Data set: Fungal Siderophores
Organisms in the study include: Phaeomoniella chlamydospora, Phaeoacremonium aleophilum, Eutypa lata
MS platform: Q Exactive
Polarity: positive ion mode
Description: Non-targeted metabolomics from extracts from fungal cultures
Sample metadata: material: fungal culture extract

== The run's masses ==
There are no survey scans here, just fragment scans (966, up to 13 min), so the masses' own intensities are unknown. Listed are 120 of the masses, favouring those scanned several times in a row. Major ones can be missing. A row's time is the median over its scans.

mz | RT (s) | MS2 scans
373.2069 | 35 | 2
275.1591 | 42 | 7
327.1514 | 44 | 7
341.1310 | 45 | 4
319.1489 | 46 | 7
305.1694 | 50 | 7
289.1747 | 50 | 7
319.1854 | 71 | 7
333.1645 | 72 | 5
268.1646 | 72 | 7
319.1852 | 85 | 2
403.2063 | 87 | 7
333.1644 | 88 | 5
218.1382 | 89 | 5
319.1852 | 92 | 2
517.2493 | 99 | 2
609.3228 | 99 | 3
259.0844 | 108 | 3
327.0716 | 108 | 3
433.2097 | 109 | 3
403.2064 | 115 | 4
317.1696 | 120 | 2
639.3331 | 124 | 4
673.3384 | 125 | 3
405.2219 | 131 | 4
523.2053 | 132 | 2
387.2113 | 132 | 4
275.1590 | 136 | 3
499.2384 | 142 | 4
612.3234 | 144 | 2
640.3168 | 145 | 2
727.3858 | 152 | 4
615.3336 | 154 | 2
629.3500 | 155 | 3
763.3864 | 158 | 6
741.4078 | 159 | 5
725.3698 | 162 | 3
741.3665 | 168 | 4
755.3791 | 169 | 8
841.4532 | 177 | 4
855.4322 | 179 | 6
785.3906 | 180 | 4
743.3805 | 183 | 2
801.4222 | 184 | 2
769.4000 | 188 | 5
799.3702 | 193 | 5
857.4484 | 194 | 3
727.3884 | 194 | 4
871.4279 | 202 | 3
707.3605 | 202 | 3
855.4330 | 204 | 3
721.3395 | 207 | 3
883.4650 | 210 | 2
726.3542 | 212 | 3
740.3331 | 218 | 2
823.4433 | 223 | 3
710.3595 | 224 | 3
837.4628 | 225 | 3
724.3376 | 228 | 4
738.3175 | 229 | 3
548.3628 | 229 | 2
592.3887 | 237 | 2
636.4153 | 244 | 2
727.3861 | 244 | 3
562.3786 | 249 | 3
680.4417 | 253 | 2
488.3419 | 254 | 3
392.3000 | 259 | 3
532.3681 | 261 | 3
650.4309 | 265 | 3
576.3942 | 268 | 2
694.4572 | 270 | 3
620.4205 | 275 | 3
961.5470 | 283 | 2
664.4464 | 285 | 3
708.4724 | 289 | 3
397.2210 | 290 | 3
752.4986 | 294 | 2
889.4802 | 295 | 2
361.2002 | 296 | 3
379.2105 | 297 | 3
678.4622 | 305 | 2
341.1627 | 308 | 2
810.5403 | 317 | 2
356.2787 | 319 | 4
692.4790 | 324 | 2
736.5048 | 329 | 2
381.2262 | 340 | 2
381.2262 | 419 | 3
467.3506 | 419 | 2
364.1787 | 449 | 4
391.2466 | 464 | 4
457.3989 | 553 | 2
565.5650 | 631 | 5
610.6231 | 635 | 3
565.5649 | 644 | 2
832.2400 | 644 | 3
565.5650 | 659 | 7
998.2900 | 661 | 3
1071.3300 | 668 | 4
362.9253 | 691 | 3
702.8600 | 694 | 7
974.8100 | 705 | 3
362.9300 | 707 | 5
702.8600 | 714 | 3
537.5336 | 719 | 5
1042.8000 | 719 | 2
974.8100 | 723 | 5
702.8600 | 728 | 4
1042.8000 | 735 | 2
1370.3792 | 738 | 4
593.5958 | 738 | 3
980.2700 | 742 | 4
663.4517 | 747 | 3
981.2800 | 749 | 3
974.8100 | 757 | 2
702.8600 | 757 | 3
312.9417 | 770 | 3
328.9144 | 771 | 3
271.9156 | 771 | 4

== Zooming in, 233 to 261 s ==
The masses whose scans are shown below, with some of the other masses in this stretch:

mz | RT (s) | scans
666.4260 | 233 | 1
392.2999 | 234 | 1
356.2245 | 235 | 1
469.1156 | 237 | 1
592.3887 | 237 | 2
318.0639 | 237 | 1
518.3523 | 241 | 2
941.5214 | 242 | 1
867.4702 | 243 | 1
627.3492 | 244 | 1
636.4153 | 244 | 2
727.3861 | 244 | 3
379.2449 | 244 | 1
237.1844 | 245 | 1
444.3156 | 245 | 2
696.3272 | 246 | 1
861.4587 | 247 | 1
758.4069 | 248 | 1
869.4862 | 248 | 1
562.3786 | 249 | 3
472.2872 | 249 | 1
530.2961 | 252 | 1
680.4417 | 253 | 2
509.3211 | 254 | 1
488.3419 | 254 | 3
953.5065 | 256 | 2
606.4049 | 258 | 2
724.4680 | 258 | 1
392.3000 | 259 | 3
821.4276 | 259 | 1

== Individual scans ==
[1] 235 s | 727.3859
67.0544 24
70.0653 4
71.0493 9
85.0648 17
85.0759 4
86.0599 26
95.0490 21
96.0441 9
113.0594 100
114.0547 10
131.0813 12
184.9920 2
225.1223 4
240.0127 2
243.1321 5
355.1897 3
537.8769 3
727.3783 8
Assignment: [M+H]+, C33H54N6O12, CC(=CC(=O)N(O)CCCC(N)C(=O)OCCC(C)=CC(=O)N(O)CCCC1NC(=O)C(CCCN(O)C(=O)C=C(C)CCO)NC1=O)CCO, desferricoprogen B [level 2].
Peak formulas, by exact mass: m/z 727.3783 C33H55N6O12+ (precursor) | m/z 225.1223 C11H17N2O3+ | m/z 131.0813 C5H11N2O2+ | m/z 114.0547 C5H8NO2+ | m/z 113.0594 C6H9O2+ (*C(=O)C=C(C)CCO) | m/z 96.0441 C5H6NO+ | m/z 95.0490 C6H7O+ | m/z 86.0599 C4H8NO+ | m/z 85.0759 C4H9N2+ | m/z 85.0648 C5H9O+ (*C=C(C)CCO) | m/z 71.0493 C4H7O+ | m/z 70.0653 C4H8N+ | m/z 67.0544 C5H7+

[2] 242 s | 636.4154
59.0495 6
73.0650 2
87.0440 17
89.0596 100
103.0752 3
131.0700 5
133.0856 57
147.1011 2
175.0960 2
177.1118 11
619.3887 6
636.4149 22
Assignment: Likely formula C28H58O14 ([M+NH4]+, ion C28H62NO14+). Likely class: Organooxygen compounds.
Ranked candidates for C28H58O14 [M+NH4]+: CCOCCOCCOCCOCCOCCOCCOCCOCCOCCOCCOCCOCCOCCO (0.19) | OCCOCCOCCOCCOCCOCCOCCCCOCCOCCOCCOCCOCCOCCO (in silico) (0.13) | none of these (0.68)
Peak formulas, by exact mass: m/z 636.4149 C28H62NO14+ (precursor) | m/z 619.3887 C28H59O14+ loss of NH3 | m/z 177.1118 C8H17O4+ | m/z 133.0856 C6H13O3+ | m/z 131.0700 C6H11O3+ | m/z 89.0596 C4H9O2+ | m/z 87.0440 C4H7O2+ | m/z 59.0495 C3H7O+

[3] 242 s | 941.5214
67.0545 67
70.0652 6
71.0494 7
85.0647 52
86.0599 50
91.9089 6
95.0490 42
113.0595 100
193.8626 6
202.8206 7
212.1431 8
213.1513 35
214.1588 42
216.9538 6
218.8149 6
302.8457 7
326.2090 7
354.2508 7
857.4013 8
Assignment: By mass alone: 113.0595 C6H9O2+, 95.0490 C6H7O+, 86.0599 C4H8NO+, 85.0647 C5H9O+, 71.0494 C4H7O+, 70.0652 C4H8N+, 67.0545 C5H7+.

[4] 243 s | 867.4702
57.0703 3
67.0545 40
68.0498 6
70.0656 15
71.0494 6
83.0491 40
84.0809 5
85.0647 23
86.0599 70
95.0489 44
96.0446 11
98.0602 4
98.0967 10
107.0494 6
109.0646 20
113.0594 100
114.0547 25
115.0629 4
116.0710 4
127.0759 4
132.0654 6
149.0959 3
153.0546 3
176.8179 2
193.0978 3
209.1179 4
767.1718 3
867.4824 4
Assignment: By mass alone: 132.0654 C5H10NO3+, 114.0547 C5H8NO2+, 113.0594 C6H9O2+, 109.0646 C7H9O+, 107.0494 C7H7O+, 98.0967 C6H12N+, 96.0446 C5H6NO+, 95.0489 C6H7O+, 86.0599 C4H8NO+, 85.0647 C5H9O+, 83.0491 C5H7O+, 71.0494 C4H7O+, 70.0656 C4H8N+, 68.0498 C4H6N+, 67.0545 C5H7+.

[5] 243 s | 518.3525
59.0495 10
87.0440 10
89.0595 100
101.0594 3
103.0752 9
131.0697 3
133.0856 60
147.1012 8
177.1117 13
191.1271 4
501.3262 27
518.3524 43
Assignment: Likely formula C23H48O11 ([M+NH4]+, ion C23H52NO11+). Likely class: Organooxygen compounds.
Peak formulas, by exact mass: m/z 518.3524 C23H52NO11+ (precursor) | m/z 501.3262 C23H49O11+ loss of NH3 | m/z 177.1117 C8H17O4+ | m/z 147.1012 C7H15O3+ | m/z 133.0856 C6H13O3+ | m/z 103.0752 C5H11O2+ | m/z 89.0595 C4H9O2+ | m/z 87.0440 C4H7O2+ | m/z 59.0495 C3H7O+

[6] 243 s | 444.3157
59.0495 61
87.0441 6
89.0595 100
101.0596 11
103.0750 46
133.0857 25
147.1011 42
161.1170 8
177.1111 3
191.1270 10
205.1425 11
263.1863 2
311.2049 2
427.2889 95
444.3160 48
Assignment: Likely formula C20H42O9 ([M+NH4]+, ion C20H46NO9+). Likely class: Organooxygen compounds.
Peak formulas, by exact mass: m/z 444.3160 C20H46NO9+ (precursor) | m/z 427.2889 C20H43O9+ loss of NH3 | m/z 205.1425 C10H21O4+ | m/z 191.1270 C9H19O4+ | m/z 161.1170 C8H17O3+ | m/z 147.1011 C7H15O3+ | m/z 133.0857 C6H13O3+ | m/z 103.0750 C5H11O2+ | m/z 101.0596 C5H9O2+ | m/z 89.0595 C4H9O2+ | m/z 87.0441 C4H7O2+ | m/z 59.0495 C3H7O+

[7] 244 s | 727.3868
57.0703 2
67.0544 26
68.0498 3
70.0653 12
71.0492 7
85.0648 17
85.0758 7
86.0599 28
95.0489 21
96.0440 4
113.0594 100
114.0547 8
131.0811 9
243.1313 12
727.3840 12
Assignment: Putatively desferricoprogen B (C33H54N6O12, [M+H]+): CC(=CC(=O)N(O)CCCC(N)C(=O)OCCC(C)=CC(=O)N(O)CCCC1NC(=O)C(CCCN(O)C(=O)C=C(C)CCO)NC1=O)CCO.
Peak formulas, by exact mass: m/z 727.3840 C33H55N6O12+ (precursor) | m/z 243.1313 C9H17N5O3+• | m/z 131.0811 C5H11N2O2+ | m/z 114.0547 C5H8NO2+ | m/z 113.0594 C6H9O2+ (*C(=O)C=C(C)CCO) | m/z 96.0440 C5H6NO+ | m/z 95.0489 C6H7O+ | m/z 86.0599 C4H8NO+ | m/z 85.0758 C4H9N2+ | m/z 85.0648 C5H9O+ (*C=C(C)CCO) | m/z 71.0492 C4H7O+ | m/z 70.0653 C4H8N+ | m/z 68.0498 C4H6N+ | m/z 67.0544 C5H7+ | m/z 57.0703 C4H9+

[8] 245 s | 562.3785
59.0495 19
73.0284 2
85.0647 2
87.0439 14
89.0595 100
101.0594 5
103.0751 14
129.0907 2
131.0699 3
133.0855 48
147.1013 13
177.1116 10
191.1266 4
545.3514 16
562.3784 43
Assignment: Likely formula C25H52O12 ([M+NH4]+, ion C25H56NO12+). Likely class: Organooxygen compounds.
Ranked candidates for C25H52O12 [M+NH4]+: CC(C)OCCOCCOCCOCCOCCOCCOCCOCCOCCOCCOCCO (0.06) | CCOCCOCCOCCOCCOCCOCCOCCOCCOCCOCCOCCOC (0.05) | CC(COCCOCCOCCOCCOCCO)OCC(C)OCC(C)OCCOCCOCCO (in silico) (0.04) | none of these (0.85)
Peak formulas, by exact mass: m/z 562.3784 C25H56NO12+ (precursor) | m/z 545.3514 C25H53O12+ loss of NH3 | m/z 177.1116 C8H17O4+ | m/z 147.1013 C7H15O3+ | m/z 133.0855 C6H13O3+ | m/z 103.0751 C5H11O2+ | m/z 101.0594 C5H9O2+ | m/z 89.0595 C4H9O2+ | m/z 87.0439 C4H7O2+ | m/z 59.0495 C3H7O+

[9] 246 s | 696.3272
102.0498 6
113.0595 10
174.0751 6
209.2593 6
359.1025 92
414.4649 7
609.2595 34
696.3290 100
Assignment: Best ion formula, uncertain: C41H42N7O4+.
Ranked candidates for C41H41N7O4 [M+H]+: Cc1c(Nc2nccc3cc(CN4CCC(O)C4)cnc23)cccc1-c1cccc(-c2nc3cc(N(C)CC(C)(C)C(=O)O)cc(C#N)c3o2)c1C (0.20) | Cc1c(Nc2nccc3cc(CN4CCC(O)C4)cnc23)cccc1-c1cccc(-c2nc3cc(CNCC(C)(C)C(=O)O)cc(C#N)c3o2)c1C (0.09) | Cc1c(Nc2nccc3cc(CN4CCC(O)C4)cnc23)cccc1-c1cccc(-c2nc3cc(CN(C)CC(C)C(=O)O)cc(C#N)c3o2)c1C (0.06) | Cc1ccccc1C1=CC=CC(Nc2nccc3cc(CN4CCC(O)C4)cnc23)(c2nc3cc(CN4CCC(C(=O)O)C4)cc(C#N)c3o2)C1C (0.04) | none of these (0.61)
Peak formulas, by exact mass: m/z 696.3290 C41H42N7O4+ (precursor) | m/z 609.2595 C37H33N6O3+ loss of C4H9NO | m/z 174.0751 C7H12NO4+ | m/z 113.0595 C6H9O2+

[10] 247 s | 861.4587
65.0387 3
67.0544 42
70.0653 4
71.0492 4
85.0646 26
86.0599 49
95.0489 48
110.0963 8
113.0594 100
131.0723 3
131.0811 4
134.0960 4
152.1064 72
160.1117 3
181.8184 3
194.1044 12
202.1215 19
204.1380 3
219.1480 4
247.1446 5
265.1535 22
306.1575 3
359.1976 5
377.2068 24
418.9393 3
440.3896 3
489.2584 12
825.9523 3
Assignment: By mass alone: 152.1064 C9H14NO+, 113.0594 C6H9O2+, 110.0963 C7H12N+, 95.0489 C6H7O+, 86.0599 C4H8NO+, 85.0646 C5H9O+, 67.0544 C5H7+.

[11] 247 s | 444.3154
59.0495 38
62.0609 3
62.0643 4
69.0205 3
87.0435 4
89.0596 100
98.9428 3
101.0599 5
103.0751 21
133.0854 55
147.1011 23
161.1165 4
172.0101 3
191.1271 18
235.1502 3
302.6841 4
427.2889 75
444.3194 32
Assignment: Likely formula C20H42O9 ([M+NH4]+, ion C20H46NO9+). Likely class: Organooxygen compounds.
Peak formulas, by exact mass: m/z 444.3194 C20H46NO9+ (precursor) | m/z 427.2889 C20H43O9+ loss of NH3 | m/z 191.1271 C9H19O4+ | m/z 161.1165 C8H17O3+ | m/z 147.1011 C7H15O3+ | m/z 133.0854 C6H13O3+ | m/z 103.0751 C5H11O2+ | m/z 101.0599 C5H9O2+ | m/z 89.0596 C4H9O2+ | m/z 87.0435 C4H7O2+ | m/z 59.0495 C3H7O+

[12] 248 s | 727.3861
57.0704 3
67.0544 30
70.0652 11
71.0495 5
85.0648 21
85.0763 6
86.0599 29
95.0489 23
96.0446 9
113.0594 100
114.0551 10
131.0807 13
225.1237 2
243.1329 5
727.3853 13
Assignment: [M+H]+ of desferricoprogen B (C33H54N6O12); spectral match. CC(=CC(=O)N(O)CCCC(N)C(=O)OCCC(C)=CC(=O)N(O)CCCC1NC(=O)C(CCCN(O)C(=O)C=C(C)CCO)NC1=O)CCO.
Peak formulas, by exact mass: m/z 727.3853 C33H55N6O12+ (precursor) | m/z 243.1329 C11H19N2O4+ (*C(=O)C(N)CCCN(O)C(=O)C=C(C)CCO) | m/z 225.1237 C11H17N2O3+ | m/z 131.0807 C5H11N2O2+ | m/z 114.0551 C5H8NO2+ | m/z 113.0594 C6H9O2+ (*C(=O)C=C(C)CCO) | m/z 96.0446 C5H6NO+ | m/z 95.0489 C6H7O+ | m/z 86.0599 C4H8NO+ | m/z 85.0763 C4H9N2+ | m/z 85.0648 C5H9O+ (*C=C(C)CCO) | m/z 71.0495 C4H7O+ | m/z 70.0652 C4H8N+ | m/z 67.0544 C5H7+ | m/z 57.0704 C4H9+

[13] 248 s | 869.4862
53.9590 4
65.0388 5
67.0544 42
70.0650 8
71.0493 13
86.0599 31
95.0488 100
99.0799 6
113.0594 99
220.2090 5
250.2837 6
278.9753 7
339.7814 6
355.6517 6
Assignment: Best ion formula, uncertain: C45H73O16+.
Peak formulas, by exact mass: m/z 113.0594 C6H9O2+ | m/z 99.0799 C6H11O+ | m/z 95.0488 C6H7O+ | m/z 71.0493 C4H7O+ | m/z 67.0544 C5H7+ | m/z 65.0388 C5H5+

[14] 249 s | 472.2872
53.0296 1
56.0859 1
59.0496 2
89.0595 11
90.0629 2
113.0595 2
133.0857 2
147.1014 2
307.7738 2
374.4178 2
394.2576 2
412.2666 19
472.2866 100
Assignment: Mass differences fit C2H4O2 to 412.2666. By mass alone: 147.1014 C7H15O3+, 133.0857 C6H13O3+, 113.0595 C6H9O2+, 89.0595 C4H9O2+, 59.0496 C3H7O+. Ranked ion formulas (unconfirmed): C22H43NNaO8+ 0.36.

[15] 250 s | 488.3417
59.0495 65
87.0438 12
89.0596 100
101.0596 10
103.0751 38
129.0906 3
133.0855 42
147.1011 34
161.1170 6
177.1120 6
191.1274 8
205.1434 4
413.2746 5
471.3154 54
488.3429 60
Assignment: Likely formula C22H46O10 ([M+NH4]+, ion C22H50NO10+). Likely class: Organooxygen compounds.
Ranked candidates for C22H46O10 [M+NH4]+: CCCOCCOCCOCCOCCOCCOCCOCCOCCOCCOC (0.28) | COCCOCCOCCOCCOCCOCCOCCOCCOCCOC(C)C (0.11) | none of these (0.61)
Peak formulas, by exact mass: m/z 488.3429 C22H50NO10+ (precursor) | m/z 471.3154 C22H47O10+ loss of NH3 | m/z 413.2746 C19H41O9+ loss of C3H9NO | m/z 191.1274 C9H19O4+ | m/z 177.1120 C8H17O4+ | m/z 161.1170 C8H17O3+ | m/z 147.1011 C7H15O3+ | m/z 133.0855 C6H13O3+ | m/z 103.0751 C5H11O2+ | m/z 101.0596 C5H9O2+ | m/z 89.0596 C4H9O2+ | m/z 87.0438 C4H7O2+ | m/z 59.0495 C3H7O+

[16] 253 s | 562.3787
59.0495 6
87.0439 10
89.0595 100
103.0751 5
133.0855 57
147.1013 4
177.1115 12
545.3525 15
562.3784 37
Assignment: Likely formula C25H52O12 ([M+NH4]+, ion C25H56NO12+). Likely class: Organooxygen compounds.
Ranked candidates for C25H52O12 [M+NH4]+: CC(C)OCCOCCOCCOCCOCCOCCOCCOCCOCCOCCOCCO (0.06) | CCOCCOCCOCCOCCOCCOCCOCCOCCOCCOCCOCCOC (0.05) | CC(COCCOCCOCCOCCOCCO)OCC(C)OCC(C)OCCOCCOCCO (in silico) (0.04) | none of these (0.85)
Peak formulas, by exact mass: m/z 562.3784 C25H56NO12+ (precursor) | m/z 545.3525 C25H53O12+ loss of NH3 | m/z 177.1115 C8H17O4+ | m/z 147.1013 C7H15O3+ | m/z 133.0855 C6H13O3+ | m/z 103.0751 C5H11O2+ | m/z 89.0595 C4H9O2+ | m/z 87.0439 C4H7O2+ | m/z 59.0495 C3H7O+

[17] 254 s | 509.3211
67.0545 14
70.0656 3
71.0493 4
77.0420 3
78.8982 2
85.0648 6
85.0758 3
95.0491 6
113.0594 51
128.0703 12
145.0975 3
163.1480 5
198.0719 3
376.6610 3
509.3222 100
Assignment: Ranked ion formulas (unconfirmed): C27H45N2O7+ 0.64. Assuming C27H45N2O7+: fragment formulas: 163.1480 C12H19+, 145.0975 C6H13N2O2+, 128.0703 C6H10NO2+, 113.0594 C6H9O2+, 95.0491 C6H7O+, 85.0758 C4H9N2+, 85.0648 C5H9O+, 71.0493 C4H7O+, 70.0656 C4H8N+, 67.0545 C5H7+.

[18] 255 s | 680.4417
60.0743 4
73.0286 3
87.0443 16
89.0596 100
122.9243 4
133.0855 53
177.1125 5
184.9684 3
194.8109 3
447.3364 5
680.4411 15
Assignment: Likely formula C30H62O15 ([M+NH4]+, ion C30H66NO15+). Likely class: Organooxygen compounds.
Ranked candidates for C30H62O15 [M+NH4]+: CCOCCOCCOCCOCCOCCOCCOCCOCCOCCOCCOCCOCCOCCOCCO (0.43) | OCCOCCOCCOCCOCCOCCOCCCCOCCOCCOCCOCCOCCOCCOCCO (0.17) | none of these (0.40)
Peak formulas, by exact mass: m/z 680.4411 C30H66NO15+ (precursor) | m/z 177.1125 C8H17O4+ | m/z 133.0855 C6H13O3+ | m/z 89.0596 C4H9O2+ | m/z 87.0443 C4H7O2+

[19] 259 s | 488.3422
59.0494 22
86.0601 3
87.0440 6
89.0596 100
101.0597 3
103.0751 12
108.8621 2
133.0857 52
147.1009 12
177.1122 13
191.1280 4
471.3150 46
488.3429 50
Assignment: Likely formula C22H46O10 ([M+NH4]+, ion C22H50NO10+). Likely class: Organooxygen compounds.
Ranked candidates for C22H46O10 [M+NH4]+: CCCOCCOCCOCCOCCOCCOCCOCCOCCOCCOC (0.28) | COCCOCCOCCOCCOCCOCCOCCOCCOCCOC(C)C (0.11) | none of these (0.61)
Peak formulas, by exact mass: m/z 488.3429 C22H50NO10+ (precursor) | m/z 471.3150 C22H47O10+ loss of NH3 | m/z 177.1122 C8H17O4+ | m/z 147.1009 C7H15O3+ | m/z 133.0857 C6H13O3+ | m/z 103.0751 C5H11O2+ | m/z 89.0596 C4H9O2+ | m/z 87.0440 C4H7O2+ | m/z 59.0494 C3H7O+

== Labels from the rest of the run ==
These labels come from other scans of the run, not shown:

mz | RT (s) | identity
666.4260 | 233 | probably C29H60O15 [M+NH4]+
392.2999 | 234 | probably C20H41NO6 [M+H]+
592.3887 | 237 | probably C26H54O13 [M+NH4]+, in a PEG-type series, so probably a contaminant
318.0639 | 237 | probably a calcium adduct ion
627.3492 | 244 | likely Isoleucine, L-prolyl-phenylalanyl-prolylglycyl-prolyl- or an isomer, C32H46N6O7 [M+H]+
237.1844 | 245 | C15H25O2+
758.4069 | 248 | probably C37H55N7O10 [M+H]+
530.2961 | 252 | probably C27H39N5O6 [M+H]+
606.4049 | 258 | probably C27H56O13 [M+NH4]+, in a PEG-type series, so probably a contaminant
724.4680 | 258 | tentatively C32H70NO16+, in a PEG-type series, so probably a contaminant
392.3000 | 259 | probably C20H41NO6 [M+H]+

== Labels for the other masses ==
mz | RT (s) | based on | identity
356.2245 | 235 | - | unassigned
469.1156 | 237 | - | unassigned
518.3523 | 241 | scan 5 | probably C23H48O11 [M+NH4]+, in a PEG-type series, so probably a contaminant
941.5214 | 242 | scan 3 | unassigned
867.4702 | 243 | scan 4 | unassigned
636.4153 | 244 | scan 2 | probably C28H58O14 [M+NH4]+, in a PEG-type series, so probably a contaminant
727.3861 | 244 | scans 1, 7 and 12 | putatively desferricoprogen B, C33H54N6O12 [M+H]+
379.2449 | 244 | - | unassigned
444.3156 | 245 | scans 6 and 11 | probably C20H42O9 [M+NH4]+, in a PEG-type series, so probably a contaminant
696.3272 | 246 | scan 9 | tentatively C41H42N7O4+
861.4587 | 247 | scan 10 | unassigned
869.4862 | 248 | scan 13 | tentatively C45H73O16+
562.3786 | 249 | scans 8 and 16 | probably C25H52O12 [M+NH4]+, in a PEG-type series, so probably a contaminant
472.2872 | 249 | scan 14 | unassigned
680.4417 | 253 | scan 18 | probably C30H62O15 [M+NH4]+, in a PEG-type series, so probably a contaminant
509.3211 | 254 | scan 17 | unassigned
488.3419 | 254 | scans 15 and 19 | probably C22H46O10 [M+NH4]+, in a PEG-type series, so probably a contaminant
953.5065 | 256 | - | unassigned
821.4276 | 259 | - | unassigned